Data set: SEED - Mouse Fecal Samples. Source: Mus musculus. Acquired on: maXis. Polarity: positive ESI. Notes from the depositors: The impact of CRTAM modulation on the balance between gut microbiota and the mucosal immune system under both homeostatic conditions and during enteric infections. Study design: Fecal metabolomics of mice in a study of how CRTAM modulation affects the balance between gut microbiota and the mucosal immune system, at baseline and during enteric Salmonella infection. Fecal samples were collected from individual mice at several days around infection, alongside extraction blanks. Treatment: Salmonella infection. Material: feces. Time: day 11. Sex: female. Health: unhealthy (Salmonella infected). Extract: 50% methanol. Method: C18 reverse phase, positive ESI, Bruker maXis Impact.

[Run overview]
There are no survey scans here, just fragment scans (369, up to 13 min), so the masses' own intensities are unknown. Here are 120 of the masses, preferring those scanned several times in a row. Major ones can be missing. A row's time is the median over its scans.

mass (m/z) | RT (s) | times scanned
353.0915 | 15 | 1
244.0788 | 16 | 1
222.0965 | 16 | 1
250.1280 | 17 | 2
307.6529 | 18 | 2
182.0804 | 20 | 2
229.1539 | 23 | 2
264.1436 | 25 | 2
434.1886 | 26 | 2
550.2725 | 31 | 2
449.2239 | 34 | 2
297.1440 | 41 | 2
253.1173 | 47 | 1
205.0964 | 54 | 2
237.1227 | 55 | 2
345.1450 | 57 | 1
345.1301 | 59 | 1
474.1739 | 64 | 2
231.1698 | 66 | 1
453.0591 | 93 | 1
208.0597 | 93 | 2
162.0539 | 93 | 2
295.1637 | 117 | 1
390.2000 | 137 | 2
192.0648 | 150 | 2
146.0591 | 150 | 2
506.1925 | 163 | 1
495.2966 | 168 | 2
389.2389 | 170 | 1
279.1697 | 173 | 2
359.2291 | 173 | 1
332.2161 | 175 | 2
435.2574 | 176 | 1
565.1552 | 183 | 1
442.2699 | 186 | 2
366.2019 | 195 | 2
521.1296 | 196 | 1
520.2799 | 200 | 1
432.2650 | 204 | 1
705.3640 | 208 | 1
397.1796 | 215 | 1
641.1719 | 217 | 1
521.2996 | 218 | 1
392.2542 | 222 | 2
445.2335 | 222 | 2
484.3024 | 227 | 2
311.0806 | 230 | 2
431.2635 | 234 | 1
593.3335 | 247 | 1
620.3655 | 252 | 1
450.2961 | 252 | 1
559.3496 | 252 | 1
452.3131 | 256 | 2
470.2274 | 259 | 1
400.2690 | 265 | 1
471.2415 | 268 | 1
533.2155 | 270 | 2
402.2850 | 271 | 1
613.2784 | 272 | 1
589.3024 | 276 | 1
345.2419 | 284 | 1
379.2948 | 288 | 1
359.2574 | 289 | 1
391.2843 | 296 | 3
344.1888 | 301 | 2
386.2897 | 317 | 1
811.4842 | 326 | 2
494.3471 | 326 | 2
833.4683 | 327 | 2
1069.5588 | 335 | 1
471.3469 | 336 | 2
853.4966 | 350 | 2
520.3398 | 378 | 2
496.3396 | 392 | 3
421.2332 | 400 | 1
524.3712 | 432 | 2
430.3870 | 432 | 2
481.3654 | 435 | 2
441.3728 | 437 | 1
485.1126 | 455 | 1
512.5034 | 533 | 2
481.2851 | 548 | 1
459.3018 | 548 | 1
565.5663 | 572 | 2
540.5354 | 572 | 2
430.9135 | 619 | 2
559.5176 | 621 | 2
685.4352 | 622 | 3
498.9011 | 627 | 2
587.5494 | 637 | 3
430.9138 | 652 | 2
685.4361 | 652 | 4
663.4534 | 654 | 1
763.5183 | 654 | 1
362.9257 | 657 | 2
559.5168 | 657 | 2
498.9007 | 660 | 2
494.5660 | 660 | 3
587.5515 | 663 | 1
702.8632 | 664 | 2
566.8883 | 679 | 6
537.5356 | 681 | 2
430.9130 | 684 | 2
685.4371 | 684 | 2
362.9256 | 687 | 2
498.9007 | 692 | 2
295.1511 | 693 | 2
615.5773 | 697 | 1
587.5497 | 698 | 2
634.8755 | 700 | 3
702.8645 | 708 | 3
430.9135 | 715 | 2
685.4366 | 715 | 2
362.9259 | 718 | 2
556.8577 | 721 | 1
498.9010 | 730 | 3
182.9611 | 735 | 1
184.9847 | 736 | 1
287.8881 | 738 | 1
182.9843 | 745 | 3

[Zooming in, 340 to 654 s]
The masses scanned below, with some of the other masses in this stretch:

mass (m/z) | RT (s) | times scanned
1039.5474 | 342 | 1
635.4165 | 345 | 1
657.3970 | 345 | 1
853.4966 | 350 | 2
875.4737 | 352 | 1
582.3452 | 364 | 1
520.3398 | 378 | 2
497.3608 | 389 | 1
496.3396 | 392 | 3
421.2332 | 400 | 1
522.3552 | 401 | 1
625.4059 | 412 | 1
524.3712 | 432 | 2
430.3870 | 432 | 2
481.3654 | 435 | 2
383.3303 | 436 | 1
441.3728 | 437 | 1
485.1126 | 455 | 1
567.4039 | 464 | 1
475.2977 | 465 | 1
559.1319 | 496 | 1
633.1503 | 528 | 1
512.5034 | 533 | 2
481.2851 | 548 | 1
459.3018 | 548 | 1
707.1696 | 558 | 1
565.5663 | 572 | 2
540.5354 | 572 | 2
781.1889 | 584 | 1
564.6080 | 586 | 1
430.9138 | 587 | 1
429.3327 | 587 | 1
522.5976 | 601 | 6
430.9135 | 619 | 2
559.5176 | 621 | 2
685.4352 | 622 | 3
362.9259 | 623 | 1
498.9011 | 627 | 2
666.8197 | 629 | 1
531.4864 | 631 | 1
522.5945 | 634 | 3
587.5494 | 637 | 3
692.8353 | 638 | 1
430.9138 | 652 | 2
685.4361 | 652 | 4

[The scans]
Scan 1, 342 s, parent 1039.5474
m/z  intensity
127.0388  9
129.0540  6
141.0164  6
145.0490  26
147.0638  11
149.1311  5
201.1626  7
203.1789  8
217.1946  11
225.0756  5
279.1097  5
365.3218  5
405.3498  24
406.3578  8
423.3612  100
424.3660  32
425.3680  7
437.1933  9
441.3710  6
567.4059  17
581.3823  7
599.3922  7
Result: Fragment formulas: 423.3612 C30H47O+, 405.3498 C30H45+, 217.1946 C16H25+, 147.0638 C6H11O4+, 145.0490 C6H9O4+, 127.0388 C6H7O3+. Likely 3-Rha(1-2)Ara(1-2)GluA-22-DDMP Soyasaponenol B (NMR), CC1=C(O)C(=O)CC(OC2CC(C)(C)CC3C4=CCC5C6(C)CCC(OC7OC(C(=O)O)C(O)C(O)C7OC7OCC(O)C(O)C7OC7OC(C)C(O)C(O)C7O)C(C)(CO)C6CCC5(C)C4(C)CCC23C)O1 or a close isomer (C53H82O20, [M+H]+). Estimated probability 0.79. Class: Organooxygen compounds.

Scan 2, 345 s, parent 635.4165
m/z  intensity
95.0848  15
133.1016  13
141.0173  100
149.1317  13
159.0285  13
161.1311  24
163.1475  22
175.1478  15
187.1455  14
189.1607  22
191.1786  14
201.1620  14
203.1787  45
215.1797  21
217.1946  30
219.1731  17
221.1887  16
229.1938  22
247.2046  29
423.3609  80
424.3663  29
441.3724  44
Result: Fragment formulas: 441.3724 C30H49O2+, 423.3609 C30H47O+, 203.1787 C15H23+, 141.0173 C6H5O4+. Ion C36H59O9+, likely [M+H]+ of C36H58O9; structure open. Estimated probability 0.87.
Candidates for C36H58O9 [M+H]+, with the chance of each: 0.17 soyasapogenol B 3-O-beta-glucuronide, CC1(C)CC(O)C2(C)CCC3(C)C(=CCC4C5(C)CCC(OC6OC(C(=O)O)C(O)C(O)C6O)C(C)(CO)C5CCC43C)C2C1; 0.83 something else

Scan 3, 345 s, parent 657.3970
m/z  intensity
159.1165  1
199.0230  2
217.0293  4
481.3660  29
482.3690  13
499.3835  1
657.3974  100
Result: Comes out with scan 2, and together they fit one molecule, C36H58O9, as [M+H]+ there and [M+Na]+ here. That would make the ion C36H58NaO9+.

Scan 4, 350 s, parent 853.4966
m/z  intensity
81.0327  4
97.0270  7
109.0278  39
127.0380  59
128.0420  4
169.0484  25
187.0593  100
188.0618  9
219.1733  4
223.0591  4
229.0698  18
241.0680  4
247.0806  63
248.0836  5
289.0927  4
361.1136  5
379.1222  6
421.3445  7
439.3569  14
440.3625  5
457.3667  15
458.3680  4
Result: Fragment formulas: 247.0806 C10H15O7+, 229.0698 C10H13O6+, 187.0593 C8H11O5+, 169.0484 C8H9O4+, 127.0380 C6H7O3+, 109.0278 C6H5O2+. Ion C45H73O15+, likely [M+H]+ of C45H72O15; structure open. Estimated probability 0.91.

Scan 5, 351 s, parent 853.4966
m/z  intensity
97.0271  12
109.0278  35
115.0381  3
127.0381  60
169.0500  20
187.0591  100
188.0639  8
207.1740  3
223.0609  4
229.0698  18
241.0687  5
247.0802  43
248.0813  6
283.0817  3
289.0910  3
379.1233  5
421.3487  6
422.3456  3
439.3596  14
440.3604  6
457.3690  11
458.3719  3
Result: Fragments: 247.0802 C10H15O7+, 187.0591 C8H11O5+, 127.0381 C6H7O3+, 109.0278 C6H5O2+. Ion C45H73O15+, likely [M+H]+ of C45H72O15; structure open. Estimated probability 0.91.

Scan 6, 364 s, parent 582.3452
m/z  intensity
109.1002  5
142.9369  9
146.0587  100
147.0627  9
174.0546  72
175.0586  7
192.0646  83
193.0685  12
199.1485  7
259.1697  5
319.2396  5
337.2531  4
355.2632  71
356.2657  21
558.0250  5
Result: Ion C34H48NO7+, likely [M+H]+ of C34H47NO7; structure open. Estimated probability 0.89. Class: Steroids and steroid derivatives. A better scan would help confirm this.
Candidates for C34H47NO7 [M+H]+, with the chance of each: 0.13 CC(CCC(=O)O)C1CCC2C3C(O)CC4CC(OC(=O)CC5C(=O)Nc6ccccc65)CCC4(C)C3CC(O)C12C (in silico); 0.87 something else

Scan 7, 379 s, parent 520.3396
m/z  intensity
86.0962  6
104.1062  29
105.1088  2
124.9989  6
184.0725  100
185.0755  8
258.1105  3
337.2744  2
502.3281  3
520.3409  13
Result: Assigned ions: 184.0725 C5H15NO4P+, 124.9989 C2H6O4P+, 104.1062 C5H14NO+. lysophosphatidylcholine; LPC 18:2; C26H50NO7P; [M+H]+.

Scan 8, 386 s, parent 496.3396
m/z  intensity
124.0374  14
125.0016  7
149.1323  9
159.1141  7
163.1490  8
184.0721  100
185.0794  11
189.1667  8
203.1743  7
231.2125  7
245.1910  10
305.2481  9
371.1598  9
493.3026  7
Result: Assigned product ions: 185.0794 C9H13O4+, 184.0721 C5H15NO4P+, 149.1323 C11H17+. Best ion formula, uncertain: C24H51NO7P+. Estimated probability 0.87. Class: Glycerophospholipids.

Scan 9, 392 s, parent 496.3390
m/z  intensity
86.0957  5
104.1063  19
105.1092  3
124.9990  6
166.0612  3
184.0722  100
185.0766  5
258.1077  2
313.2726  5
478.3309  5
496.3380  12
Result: Fragments: 313.2726 C19H37O3+, 184.0722 C5H15NO4P+, 124.9990 C2H6O4P+, 104.1063 C5H14NO+, 86.0957 C5H12N+. LPC 16:0, C24H50NO7P, [M+H]+; lysophosphatidylcholine by its class-specific fragments.

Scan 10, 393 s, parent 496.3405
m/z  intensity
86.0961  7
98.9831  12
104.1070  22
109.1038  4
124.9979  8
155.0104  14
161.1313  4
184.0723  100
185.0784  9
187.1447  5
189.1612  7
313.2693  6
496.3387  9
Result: Peaks explained: 184.0723 C5H15NO4P+, 155.0104 C3H8O5P+, 104.1070 C5H14NO+. LPC 16:0, C24H50NO7P, [M+H]+; lysophosphatidylcholine by its class-specific fragments.

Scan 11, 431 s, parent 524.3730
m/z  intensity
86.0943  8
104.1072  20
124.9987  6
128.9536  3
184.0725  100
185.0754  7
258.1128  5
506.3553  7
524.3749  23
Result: Assigned ions: 506.3553 C26H53NO6P+, 184.0725 C5H15NO4P+, 124.9987 C2H6O4P+, 104.1072 C5H14NO+. LPC 18:0, C26H54NO7P, [M+H]+; lysophosphatidylcholine by its class-specific fragments.

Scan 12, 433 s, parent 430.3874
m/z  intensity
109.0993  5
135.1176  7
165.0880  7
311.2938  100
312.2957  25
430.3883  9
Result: Ion formula C25H52NO4+; adduct and structure open. Estimated probability 0.98.

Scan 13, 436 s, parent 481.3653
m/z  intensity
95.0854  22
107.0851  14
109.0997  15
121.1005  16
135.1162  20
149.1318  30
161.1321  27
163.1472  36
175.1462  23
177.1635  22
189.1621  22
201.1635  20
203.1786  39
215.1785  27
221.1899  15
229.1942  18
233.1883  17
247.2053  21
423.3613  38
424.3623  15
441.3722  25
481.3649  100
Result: Fragments: 423.3613 C30H47O+, 203.1786 C15H23+. Ion C30H50NaO3+, likely [M+Na]+ of C30H50O3; structure open. Estimated probability 0.87.

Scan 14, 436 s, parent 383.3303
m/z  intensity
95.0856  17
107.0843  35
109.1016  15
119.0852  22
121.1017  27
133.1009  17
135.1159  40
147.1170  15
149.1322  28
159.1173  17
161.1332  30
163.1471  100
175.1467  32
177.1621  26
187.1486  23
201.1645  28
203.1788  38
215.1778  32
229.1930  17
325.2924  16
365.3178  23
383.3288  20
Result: Assigned ions: 215.1778 C16H23+, 203.1788 C15H23+, 175.1467 C13H19+, 163.1471 C12H19+, 135.1159 C10H15+, 107.0843 C8H11+. Ion formula C27H43O+; adduct and structure open. Estimated probability 1.00.

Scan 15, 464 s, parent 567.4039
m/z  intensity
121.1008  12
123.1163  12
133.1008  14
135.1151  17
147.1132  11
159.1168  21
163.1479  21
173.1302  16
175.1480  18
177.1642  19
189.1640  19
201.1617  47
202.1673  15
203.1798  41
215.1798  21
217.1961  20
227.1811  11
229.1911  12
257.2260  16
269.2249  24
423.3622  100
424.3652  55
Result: Best ion formula, uncertain: C36H55O5+. Estimated probability 0.88.
Candidates for C36H56O6 [M+H-H2O]+, with the chance of each: 0.14 CC1=C(O)C(=O)CC(OC2CC(C)(C)CC3C4=CCC5C6(C)CCC(O)C(C)(CO)C6CCC5(C)C4(C)CCC23C)O1; 0.86 something else

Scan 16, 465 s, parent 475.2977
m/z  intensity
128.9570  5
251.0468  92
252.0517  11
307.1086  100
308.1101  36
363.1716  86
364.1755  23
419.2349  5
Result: Fragments: 363.1716 C20H28O4P+, 307.1086 C16H20O4P+. Ion C28H44O4P+, likely [M+H]+ of C28H43O4P; structure open. Estimated probability 0.90. Class: Organic phosphoric acids and derivatives.

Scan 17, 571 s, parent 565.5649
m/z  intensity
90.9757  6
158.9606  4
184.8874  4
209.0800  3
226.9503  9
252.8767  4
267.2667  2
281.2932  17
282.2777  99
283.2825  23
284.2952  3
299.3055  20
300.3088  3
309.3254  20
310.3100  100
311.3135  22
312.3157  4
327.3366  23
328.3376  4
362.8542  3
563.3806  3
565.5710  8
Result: Assigned ions: 327.3366 C20H43N2O+, 310.3100 C20H40NO+, 282.2777 C18H36NO+. Likely N-[2-(hexadecanoylamino)ethyl]octadecanamide, CCCCCCCCCCCCCCCCCC(=O)NCCNC(=O)CCCCCCCCCCCCCCC or a close isomer (C36H72N2O2, [M+H]+). Estimated probability 0.73. Class: Fatty Acyls.

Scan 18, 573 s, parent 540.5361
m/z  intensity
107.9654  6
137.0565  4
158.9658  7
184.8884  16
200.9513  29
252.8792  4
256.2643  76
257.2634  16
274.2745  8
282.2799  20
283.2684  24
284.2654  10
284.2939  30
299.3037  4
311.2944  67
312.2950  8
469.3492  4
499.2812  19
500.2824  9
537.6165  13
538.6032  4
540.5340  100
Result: Best ion formula, uncertain: C34H70NO3+. A better scan would help confirm this.

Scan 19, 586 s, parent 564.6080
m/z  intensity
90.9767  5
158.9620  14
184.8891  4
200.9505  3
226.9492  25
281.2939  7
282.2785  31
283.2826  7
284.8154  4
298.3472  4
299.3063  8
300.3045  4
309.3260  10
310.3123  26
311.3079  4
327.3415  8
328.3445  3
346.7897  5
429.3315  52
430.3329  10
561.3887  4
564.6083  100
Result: Reads as inorganic or metal-containing ion. A better scan would help confirm this. Estimated probability 0.74.

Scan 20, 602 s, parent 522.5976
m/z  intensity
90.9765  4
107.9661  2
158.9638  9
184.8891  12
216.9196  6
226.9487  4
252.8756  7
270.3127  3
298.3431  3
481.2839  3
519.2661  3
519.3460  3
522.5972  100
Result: Reads as inorganic or metal-containing ion. Estimated probability 0.80.

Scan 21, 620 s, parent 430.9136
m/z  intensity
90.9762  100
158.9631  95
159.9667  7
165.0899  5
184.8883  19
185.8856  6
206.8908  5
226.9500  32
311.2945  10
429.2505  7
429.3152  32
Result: Reads as salt cluster ion. Estimated probability 0.84.

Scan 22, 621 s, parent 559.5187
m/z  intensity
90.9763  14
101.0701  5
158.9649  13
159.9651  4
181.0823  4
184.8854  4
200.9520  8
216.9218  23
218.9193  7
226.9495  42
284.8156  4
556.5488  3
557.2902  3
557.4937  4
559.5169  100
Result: Reads as inorganic or metal-containing ion. Estimated probability 0.80.

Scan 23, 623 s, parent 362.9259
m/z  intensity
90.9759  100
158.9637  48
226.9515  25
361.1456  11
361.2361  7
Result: Reads as salt cluster ion. Estimated probability 0.80.

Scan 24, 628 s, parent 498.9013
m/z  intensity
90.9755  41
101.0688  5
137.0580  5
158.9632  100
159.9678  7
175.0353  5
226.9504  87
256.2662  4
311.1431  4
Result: Reads as salt cluster ion. Estimated probability 0.96.

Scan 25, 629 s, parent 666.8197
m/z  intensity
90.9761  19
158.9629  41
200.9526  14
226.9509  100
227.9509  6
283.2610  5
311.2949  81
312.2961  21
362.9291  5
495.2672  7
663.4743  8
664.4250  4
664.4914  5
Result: Reads as inorganic or metal-containing ion. Estimated probability 0.80.

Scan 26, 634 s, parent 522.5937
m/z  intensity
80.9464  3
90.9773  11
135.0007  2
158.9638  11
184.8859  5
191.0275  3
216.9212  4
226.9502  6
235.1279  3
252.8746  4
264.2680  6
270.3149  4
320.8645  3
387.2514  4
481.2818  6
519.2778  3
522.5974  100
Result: Reads as inorganic or metal-containing ion. Estimated probability 0.80.

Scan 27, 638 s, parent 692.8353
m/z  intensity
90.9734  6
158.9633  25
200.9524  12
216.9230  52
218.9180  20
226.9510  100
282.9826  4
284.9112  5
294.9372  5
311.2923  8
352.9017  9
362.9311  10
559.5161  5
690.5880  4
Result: Reads as inorganic or metal-containing ion. Estimated probability 0.80.

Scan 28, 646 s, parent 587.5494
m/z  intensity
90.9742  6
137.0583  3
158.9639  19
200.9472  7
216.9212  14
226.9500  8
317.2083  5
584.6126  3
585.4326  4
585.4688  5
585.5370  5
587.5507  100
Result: Reads as inorganic or metal-containing ion. Estimated probability 0.80.

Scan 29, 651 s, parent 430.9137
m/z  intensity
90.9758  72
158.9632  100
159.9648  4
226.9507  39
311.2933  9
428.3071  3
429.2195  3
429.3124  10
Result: Reads as salt cluster ion. Estimated probability 0.84.

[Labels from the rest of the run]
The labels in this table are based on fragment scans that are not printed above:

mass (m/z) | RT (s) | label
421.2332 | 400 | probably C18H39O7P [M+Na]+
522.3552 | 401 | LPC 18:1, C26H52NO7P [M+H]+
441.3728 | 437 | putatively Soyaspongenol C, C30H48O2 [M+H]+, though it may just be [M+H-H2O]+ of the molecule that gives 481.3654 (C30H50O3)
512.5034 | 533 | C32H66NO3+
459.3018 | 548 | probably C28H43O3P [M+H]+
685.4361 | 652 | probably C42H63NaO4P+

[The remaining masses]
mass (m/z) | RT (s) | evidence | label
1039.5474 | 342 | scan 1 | likely 3-Rha(1-2)Ara(1-2)GluA-22-DDMP Soyasaponenol B (NMR) or an isomer, C53H82O20 [M+H]+
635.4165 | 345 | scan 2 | probably C36H58O9 [M+H]+
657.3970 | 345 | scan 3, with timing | probably [M+Na]+ of the molecule that gives 635.4165 (C36H58O9)
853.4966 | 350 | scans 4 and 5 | probably C45H72O15 [M+H]+
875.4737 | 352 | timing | probably [M+Na]+ of the molecule that gives 853.4966 (C45H72O15)
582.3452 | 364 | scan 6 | probably C34H47NO7 [M+H]+
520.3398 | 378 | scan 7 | LPC 18:2, C26H50NO7P [M+H]+
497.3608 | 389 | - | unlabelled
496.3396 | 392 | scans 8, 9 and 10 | LPC 16:0, C24H50NO7P [M+H]+
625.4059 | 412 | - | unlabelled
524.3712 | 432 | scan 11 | LPC 18:0, C26H54NO7P [M+H]+
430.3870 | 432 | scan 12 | C25H52NO4+
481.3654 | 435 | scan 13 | probably C30H50O3 [M+Na]+
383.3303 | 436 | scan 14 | C27H43O+
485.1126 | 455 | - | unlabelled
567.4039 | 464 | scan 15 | tentatively C36H55O5+
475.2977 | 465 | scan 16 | probably C28H43O4P [M+H]+
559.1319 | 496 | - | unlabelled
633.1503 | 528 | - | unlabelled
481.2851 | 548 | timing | probably [M+Na]+ of the molecule that gives 459.3018 (C28H43O3P)
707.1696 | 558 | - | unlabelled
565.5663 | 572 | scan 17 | likely N-[2-(hexadecanoylamino)ethyl]octadecanamide or an isomer, C36H72N2O2 [M+H]+, usually a lab contaminant
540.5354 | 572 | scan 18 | tentatively C34H70NO3+
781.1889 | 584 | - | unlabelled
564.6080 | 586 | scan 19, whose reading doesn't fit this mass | unlabelled
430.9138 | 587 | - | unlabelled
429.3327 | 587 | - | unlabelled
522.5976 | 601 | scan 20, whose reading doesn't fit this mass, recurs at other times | unlabelled (perhaps background, or a peak's tail)
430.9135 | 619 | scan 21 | probably a salt cluster ion
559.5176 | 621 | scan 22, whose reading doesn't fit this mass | unlabelled
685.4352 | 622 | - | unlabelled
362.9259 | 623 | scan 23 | probably a salt cluster ion
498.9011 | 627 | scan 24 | probably a salt cluster ion
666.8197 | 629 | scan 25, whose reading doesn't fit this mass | unlabelled
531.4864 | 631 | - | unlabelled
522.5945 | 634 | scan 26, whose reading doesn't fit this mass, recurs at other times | unlabelled (perhaps background, or a peak's tail)
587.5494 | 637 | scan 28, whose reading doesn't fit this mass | unlabelled
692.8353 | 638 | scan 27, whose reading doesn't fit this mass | unlabelled
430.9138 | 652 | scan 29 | probably a salt cluster ion

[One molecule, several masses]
- At 345 s, 2 masses probably come from one molecule, C36H58O9: 635.4165 [M+H]+ and 657.3970 [M+Na]+.
- At 350 s, 2 masses probably come from one molecule, C45H72O15: 853.4966 [M+H]+ and 875.4737 [M+Na]+.
- At 548 s, 2 masses probably come from one molecule, C28H43O3P: 459.3018 [M+H]+ and 481.2851 [M+Na]+.